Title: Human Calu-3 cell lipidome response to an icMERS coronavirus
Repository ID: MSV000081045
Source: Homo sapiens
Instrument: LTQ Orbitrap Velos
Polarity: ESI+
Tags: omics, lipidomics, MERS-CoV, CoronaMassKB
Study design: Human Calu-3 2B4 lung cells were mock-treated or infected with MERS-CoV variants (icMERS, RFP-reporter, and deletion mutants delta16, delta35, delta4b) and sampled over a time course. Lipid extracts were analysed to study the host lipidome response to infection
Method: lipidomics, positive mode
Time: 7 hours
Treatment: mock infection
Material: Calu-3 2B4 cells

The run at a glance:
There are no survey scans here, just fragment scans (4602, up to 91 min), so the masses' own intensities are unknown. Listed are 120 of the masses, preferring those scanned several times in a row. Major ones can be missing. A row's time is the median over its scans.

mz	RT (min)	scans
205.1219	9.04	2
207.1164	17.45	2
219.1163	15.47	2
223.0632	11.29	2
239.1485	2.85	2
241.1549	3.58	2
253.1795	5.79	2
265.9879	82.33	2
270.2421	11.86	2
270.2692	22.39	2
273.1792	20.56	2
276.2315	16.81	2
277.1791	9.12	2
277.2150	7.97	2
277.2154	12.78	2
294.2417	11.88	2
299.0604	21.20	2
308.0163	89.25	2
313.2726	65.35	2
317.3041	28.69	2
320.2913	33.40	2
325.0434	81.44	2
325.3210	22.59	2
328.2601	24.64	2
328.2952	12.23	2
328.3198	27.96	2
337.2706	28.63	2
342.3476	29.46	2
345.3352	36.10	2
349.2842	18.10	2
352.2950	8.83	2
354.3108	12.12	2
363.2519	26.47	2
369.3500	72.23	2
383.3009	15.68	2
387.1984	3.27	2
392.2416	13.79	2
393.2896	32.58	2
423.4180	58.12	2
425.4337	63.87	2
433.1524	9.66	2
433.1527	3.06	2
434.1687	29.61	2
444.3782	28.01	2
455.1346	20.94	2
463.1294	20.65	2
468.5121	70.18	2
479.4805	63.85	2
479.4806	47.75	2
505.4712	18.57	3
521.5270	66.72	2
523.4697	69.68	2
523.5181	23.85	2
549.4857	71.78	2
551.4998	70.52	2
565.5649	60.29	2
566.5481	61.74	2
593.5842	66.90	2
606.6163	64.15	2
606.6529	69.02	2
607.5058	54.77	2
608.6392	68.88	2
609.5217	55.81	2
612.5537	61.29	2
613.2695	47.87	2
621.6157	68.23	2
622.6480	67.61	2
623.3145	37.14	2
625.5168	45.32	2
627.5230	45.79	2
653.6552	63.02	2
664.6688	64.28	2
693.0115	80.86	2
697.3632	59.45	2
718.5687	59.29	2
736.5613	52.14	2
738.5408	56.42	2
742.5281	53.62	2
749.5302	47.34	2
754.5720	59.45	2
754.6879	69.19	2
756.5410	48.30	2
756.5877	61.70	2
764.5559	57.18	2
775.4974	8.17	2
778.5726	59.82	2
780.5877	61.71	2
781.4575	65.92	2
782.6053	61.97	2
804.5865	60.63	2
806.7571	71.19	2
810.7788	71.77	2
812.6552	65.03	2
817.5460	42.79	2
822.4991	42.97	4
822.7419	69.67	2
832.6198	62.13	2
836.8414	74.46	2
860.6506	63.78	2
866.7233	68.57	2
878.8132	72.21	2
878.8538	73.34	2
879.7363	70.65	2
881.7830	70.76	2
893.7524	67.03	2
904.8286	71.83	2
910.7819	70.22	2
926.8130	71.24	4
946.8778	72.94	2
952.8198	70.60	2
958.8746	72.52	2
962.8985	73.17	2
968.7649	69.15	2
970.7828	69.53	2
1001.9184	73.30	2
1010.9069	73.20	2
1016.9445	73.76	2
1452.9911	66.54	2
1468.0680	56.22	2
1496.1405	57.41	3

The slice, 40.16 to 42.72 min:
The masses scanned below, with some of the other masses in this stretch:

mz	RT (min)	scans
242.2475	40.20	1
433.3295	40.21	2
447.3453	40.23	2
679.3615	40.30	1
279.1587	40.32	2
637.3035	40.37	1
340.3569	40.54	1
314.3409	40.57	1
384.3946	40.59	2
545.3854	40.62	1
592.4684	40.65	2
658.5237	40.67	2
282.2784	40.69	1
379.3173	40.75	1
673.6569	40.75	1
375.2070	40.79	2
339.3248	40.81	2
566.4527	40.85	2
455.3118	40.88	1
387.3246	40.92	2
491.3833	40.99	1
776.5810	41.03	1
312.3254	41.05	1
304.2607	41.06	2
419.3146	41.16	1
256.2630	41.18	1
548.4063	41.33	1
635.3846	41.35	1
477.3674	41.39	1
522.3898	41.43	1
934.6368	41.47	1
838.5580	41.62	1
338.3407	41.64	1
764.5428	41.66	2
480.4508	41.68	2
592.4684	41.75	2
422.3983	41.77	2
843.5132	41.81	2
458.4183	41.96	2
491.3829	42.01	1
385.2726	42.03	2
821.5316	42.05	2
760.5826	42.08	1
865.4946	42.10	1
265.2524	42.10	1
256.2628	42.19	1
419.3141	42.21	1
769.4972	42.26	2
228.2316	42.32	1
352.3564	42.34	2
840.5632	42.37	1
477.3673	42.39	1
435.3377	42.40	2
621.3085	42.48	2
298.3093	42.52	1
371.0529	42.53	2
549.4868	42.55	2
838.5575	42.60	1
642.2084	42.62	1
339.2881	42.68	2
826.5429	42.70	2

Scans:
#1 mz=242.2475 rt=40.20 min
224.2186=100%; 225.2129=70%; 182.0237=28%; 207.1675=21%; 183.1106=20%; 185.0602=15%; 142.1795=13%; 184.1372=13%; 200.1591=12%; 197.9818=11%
Tentative composition C15H32NO+. A better scan would help confirm this. Some main peaks are unassigned, so the spectrum may be mixed.

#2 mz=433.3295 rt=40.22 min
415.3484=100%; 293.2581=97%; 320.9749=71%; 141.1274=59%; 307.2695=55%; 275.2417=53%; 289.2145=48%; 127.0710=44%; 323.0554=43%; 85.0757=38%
Tentative composition C27H45O4+. Some main peaks are unassigned, so the spectrum may be mixed.

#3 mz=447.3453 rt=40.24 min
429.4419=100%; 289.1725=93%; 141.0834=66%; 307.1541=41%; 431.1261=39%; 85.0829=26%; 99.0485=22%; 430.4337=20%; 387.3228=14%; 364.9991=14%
Tentative composition C28H47O4+. Some main peaks are unassigned, so the spectrum may be mixed.

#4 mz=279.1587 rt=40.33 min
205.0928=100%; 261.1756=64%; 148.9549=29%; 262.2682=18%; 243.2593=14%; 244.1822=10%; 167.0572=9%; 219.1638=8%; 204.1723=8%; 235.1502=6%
Tentative composition C16H23O4+. A better scan would help confirm this. Some main peaks are unassigned, so the spectrum may be mixed.

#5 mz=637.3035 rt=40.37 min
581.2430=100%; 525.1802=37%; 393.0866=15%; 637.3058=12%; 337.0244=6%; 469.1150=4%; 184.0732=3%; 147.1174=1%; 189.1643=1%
Mass differences fit C4H8 to 581.2430. Formula candidates: C29H49O15+ 0.69. If right, neutral C29H48O15, [M+H]+. If C29H49O15+: assigned product ions: 581.2430 C25H41O15+, 525.1802 C21H33O15+, 393.0866 C11H21O15+.

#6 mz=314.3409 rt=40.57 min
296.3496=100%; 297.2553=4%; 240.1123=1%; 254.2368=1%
Tentative composition C20H44NO+. A better scan would help confirm this.

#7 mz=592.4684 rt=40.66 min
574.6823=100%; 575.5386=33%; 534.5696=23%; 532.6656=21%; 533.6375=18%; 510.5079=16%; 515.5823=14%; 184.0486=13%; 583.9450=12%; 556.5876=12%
Ion formula C32H67NO6P+; adduct and structure open. A better scan would help confirm this. Some main peaks are unassigned, so the spectrum may be mixed.

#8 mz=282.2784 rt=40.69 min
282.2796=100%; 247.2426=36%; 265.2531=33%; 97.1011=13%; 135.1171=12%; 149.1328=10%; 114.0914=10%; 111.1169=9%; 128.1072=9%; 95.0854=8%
A weak lead: FA 18:1 amide, C18H35NO, [M+H]+.
Assigned peaks: 95.0854: C7H11+; 97.1011: C7H13+; 111.1169: C8H15+; 114.0914: C6H12NO+; 128.1072: C7H14NO+; 135.1171: C10H15+; 149.1328: C11H17+; 247.2426: C18H31+ (loss of H2O + NH3); 265.2531: C18H33O+ (loss of NH3); 282.2796: C18H36NO+ precursor

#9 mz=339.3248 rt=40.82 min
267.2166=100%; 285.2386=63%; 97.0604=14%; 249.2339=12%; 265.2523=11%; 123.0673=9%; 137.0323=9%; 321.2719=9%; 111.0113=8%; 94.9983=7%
Tentative composition C22H43O2+. Some main peaks are unassigned, so the spectrum may be mixed.

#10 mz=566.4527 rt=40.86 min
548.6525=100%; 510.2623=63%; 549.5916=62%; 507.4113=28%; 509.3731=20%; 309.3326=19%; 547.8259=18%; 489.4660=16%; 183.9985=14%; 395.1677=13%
Ion formula C30H65NO6P+; adduct and structure open. A better scan would help confirm this.

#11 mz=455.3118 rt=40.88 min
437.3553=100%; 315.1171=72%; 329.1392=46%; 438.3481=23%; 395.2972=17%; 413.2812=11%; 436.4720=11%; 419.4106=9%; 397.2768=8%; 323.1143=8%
Tentative composition C27H44NaO4+. A better scan would help confirm this.

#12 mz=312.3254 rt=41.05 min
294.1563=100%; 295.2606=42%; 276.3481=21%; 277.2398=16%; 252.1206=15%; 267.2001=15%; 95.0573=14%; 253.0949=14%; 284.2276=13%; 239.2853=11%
Tentative composition C20H42NO+. A better scan would help confirm this.

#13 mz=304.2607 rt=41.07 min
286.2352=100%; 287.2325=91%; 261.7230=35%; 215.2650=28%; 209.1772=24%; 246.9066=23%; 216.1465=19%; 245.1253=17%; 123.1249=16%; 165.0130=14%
Ion formula C18H35NNaO+; adduct and structure open. Another ion of the same compound would help confirm this.

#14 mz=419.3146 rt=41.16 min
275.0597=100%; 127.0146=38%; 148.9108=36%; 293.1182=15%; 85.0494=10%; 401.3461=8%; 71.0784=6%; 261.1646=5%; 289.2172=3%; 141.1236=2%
Ion formula C26H43O4+; adduct and structure open. A better scan would help confirm this. Some main peaks are unassigned, so the spectrum may be mixed.

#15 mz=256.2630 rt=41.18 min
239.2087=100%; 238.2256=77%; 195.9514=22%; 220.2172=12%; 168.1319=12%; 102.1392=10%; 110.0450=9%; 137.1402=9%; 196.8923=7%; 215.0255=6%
Tentative composition C16H34NO+. A better scan would help confirm this. Some main peaks are unassigned, so the spectrum may be mixed.

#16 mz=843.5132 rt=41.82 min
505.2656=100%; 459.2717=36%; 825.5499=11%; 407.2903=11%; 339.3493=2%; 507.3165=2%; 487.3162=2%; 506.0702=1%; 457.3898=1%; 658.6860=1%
Tentative composition C46H77NaO10P+. A better scan would help confirm this.

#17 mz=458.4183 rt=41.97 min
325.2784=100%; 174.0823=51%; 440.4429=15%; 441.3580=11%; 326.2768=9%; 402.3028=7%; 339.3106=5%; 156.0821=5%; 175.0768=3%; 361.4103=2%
Ion formula C27H56NO4+; adduct and structure open. A better scan would help confirm this. Some main peaks are unassigned, so the spectrum may be mixed.

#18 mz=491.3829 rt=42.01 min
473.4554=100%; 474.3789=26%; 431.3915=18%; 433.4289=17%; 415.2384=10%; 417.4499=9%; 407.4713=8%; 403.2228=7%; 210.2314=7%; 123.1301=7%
Tentative composition C29H51N2O4+. A better scan would help confirm this.

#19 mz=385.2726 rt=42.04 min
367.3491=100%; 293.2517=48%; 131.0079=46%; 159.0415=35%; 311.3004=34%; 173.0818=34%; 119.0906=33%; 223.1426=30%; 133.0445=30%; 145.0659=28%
Ion formula C25H37O3+; adduct and structure open. A better scan would help confirm this. Some main peaks are unassigned, so the spectrum may be mixed.

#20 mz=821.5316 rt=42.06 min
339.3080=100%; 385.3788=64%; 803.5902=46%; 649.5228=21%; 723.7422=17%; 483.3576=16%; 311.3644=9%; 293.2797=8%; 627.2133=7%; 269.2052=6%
Tentative composition C46H78O10P+. A better scan would help confirm this. Some main peaks are unassigned, so the spectrum may be mixed.

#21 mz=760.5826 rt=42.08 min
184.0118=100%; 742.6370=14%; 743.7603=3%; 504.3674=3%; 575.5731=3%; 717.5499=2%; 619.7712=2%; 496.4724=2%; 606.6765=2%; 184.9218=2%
Tentative composition C42H83NO8P+. A better scan would help confirm this.

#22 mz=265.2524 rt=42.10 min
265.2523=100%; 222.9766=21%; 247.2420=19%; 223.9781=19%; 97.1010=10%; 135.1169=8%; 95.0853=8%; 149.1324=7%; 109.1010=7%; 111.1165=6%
Ion formula C18H33O+; adduct and structure open. Class: Fatty Acyls.
Assigned peaks: 95.0853: C7H11+; 97.1010: C7H13+; 109.1010: C8H13+; 111.1165: C8H15+; 135.1169: C10H15+; 149.1324: C11H17+; 247.2420: C18H31+ (loss of H2O); 265.2523: C18H33O+ precursor

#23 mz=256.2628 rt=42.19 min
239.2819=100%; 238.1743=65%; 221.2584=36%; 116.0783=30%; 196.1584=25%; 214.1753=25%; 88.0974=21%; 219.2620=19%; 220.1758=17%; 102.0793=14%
Tentative composition C16H34NO+. A better scan would help confirm this. Some main peaks are unassigned, so the spectrum may be mixed.

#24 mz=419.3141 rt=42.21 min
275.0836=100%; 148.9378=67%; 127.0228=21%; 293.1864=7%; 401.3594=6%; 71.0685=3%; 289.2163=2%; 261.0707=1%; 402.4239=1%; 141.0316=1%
Tentative composition C26H43O4+. A better scan would help confirm this. Some main peaks are unassigned, so the spectrum may be mixed.

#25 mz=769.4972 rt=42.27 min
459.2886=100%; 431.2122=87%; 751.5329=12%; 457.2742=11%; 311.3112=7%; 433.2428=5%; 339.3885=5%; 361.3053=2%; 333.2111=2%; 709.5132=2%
Tentative composition C40H75NaO10P+. Another ion of the same compound would help confirm this.

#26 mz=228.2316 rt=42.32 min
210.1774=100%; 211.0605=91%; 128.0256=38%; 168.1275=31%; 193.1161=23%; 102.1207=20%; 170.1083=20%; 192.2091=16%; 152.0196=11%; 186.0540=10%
Tentative composition C14H30NO+. A better scan would help confirm this. Some main peaks are unassigned, so the spectrum may be mixed.

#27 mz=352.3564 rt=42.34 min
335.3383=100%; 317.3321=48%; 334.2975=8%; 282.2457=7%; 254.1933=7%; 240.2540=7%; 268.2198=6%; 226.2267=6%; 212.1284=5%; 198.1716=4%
Ion formula C23H46NO+; adduct and structure open. A better scan would help confirm this. Some main peaks are unassigned, so the spectrum may be mixed.

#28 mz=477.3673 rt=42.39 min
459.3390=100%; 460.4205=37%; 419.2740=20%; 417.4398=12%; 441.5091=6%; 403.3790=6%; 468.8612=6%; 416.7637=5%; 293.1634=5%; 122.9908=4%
Tentative composition C28H49N2O4+. A better scan would help confirm this.

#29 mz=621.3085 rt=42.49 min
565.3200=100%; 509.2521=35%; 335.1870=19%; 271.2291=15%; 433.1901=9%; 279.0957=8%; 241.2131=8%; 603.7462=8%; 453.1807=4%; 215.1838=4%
C33H51O7P2+; most likely C33H50O7P2 as [M+H]+. No structure assigned. A better scan would help confirm this.
Possible structures for C33H50O7P2 [M+H]+ (probability): CC(C)(C)c1ccc(OP2OCC3(CO2)COP(=O)(Oc2ccc(C(C)(C)C)cc2C(C)(C)C)OC3)c(C(C)(C)C)c1 29%; CC(C)(C)c1ccc(OP2(=O)OCC3(CO2)COP(=O)(c2ccc(C(C)(C)C)cc2C(C)(C)C)OC3)c(C(C)(C)C)c1 (in silico) 3%; something else 68%
Assigned peaks: 433.1901: C20H35O6P2+; 565.3200: C31H51O5P2+ (loss of C2O2)

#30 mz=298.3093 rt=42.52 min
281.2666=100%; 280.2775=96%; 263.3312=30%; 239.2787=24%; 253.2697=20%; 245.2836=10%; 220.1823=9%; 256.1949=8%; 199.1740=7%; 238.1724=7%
Tentative composition C19H40NO+.

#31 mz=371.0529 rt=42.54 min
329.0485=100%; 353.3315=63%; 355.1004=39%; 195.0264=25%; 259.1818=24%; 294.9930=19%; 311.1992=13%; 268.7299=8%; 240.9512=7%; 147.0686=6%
Likely metal adduct ion. A better scan would help confirm this.

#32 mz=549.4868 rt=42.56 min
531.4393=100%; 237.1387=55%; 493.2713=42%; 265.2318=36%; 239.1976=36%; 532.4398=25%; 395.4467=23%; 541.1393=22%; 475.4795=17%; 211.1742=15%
Ion formula C35H65O4+; adduct and structure open. A better scan would help confirm this.

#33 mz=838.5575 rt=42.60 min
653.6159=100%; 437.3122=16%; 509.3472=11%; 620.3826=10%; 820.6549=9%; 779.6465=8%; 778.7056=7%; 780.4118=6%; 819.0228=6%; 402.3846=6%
Tentative composition C46H81NO10P+. A better scan would help confirm this.

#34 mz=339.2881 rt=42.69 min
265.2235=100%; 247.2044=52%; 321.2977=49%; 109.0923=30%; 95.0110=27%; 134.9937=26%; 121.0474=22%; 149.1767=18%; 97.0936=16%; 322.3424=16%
Ion formula C21H39O3+; adduct and structure open. A better scan would help confirm this. Some main peaks are unassigned, so the spectrum may be mixed.

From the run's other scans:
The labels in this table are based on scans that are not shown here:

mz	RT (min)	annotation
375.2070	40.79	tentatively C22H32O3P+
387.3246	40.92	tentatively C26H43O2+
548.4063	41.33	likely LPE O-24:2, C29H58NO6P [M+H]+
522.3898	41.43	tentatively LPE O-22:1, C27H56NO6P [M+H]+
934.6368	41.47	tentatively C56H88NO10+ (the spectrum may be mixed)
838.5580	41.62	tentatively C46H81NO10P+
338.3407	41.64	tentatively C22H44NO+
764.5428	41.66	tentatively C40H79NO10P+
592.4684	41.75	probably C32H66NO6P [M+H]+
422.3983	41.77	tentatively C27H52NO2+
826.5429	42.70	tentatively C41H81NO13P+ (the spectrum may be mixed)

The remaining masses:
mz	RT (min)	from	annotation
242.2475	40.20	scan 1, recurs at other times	tentatively C15H32NO+ (the spectrum may be mixed) (perhaps background, or a peak's tail)
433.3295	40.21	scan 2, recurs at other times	tentatively C27H45O4+ (the spectrum may be mixed) (perhaps background, or a peak's tail)
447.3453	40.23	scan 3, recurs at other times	tentatively C28H47O4+ (the spectrum may be mixed) (perhaps background, or a peak's tail)
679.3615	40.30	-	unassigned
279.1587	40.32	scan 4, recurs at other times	tentatively C16H23O4+ (the spectrum may be mixed) (perhaps background, or a peak's tail)
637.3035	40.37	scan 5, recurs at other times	unassigned (perhaps background, or a peak's tail)
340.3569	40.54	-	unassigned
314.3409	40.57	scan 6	tentatively C20H44NO+
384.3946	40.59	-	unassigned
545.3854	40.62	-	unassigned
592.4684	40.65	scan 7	probably C32H67NO6P+ (the spectrum may be mixed)
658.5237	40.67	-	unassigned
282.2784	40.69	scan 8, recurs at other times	tentatively FA 18:1 amide, C18H35NO [M+H]+, usually a lab contaminant (perhaps background, or a peak's tail)
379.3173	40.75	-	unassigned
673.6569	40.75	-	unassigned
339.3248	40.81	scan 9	tentatively C22H43O2+ (the spectrum may be mixed)
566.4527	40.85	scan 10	probably C30H65NO6P+
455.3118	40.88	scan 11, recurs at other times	tentatively C27H44NaO4+ (perhaps background, or a peak's tail)
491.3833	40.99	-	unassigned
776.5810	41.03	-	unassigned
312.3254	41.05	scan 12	tentatively C20H42NO+
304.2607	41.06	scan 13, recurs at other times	probably C18H35NNaO+ (perhaps background, or a peak's tail)
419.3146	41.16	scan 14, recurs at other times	probably C26H43O4+ (the spectrum may be mixed) (perhaps background, or a peak's tail)
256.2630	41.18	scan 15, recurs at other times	tentatively C16H34NO+ (the spectrum may be mixed) (perhaps background, or a peak's tail)
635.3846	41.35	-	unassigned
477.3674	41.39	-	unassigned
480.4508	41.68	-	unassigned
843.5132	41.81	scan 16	tentatively C46H77NaO10P+
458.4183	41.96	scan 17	probably C27H56NO4+ (the spectrum may be mixed)
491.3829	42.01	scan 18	tentatively C29H51N2O4+
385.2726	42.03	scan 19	probably C25H37O3+ (the spectrum may be mixed)
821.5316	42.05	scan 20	tentatively C46H78O10P+ (the spectrum may be mixed)
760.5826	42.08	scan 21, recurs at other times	tentatively C42H83NO8P+ (perhaps background, or a peak's tail)
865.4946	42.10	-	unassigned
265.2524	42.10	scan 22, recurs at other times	C18H33O+ (perhaps background, or a peak's tail)
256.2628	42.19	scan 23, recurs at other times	tentatively C16H34NO+ (the spectrum may be mixed) (perhaps background, or a peak's tail)
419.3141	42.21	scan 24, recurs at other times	tentatively C26H43O4+ (the spectrum may be mixed) (perhaps background, or a peak's tail)
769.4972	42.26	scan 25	tentatively C40H75NaO10P+
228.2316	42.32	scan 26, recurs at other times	tentatively C14H30NO+ (the spectrum may be mixed) (perhaps background, or a peak's tail)
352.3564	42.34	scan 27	probably C23H46NO+ (the spectrum may be mixed)
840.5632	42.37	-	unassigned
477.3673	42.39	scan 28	tentatively C28H49N2O4+
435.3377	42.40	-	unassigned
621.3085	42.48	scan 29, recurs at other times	probably C33H50O7P2 [M+H]+ (perhaps background, or a peak's tail)
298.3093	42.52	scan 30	tentatively C19H40NO+
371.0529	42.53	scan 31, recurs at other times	probably a metal adduct ion (perhaps background, or a peak's tail)
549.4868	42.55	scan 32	probably C35H65O4+
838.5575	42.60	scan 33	tentatively C46H81NO10P+
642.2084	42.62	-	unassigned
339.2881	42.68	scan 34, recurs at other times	probably C21H39O3+ (the spectrum may be mixed) (perhaps background, or a peak's tail)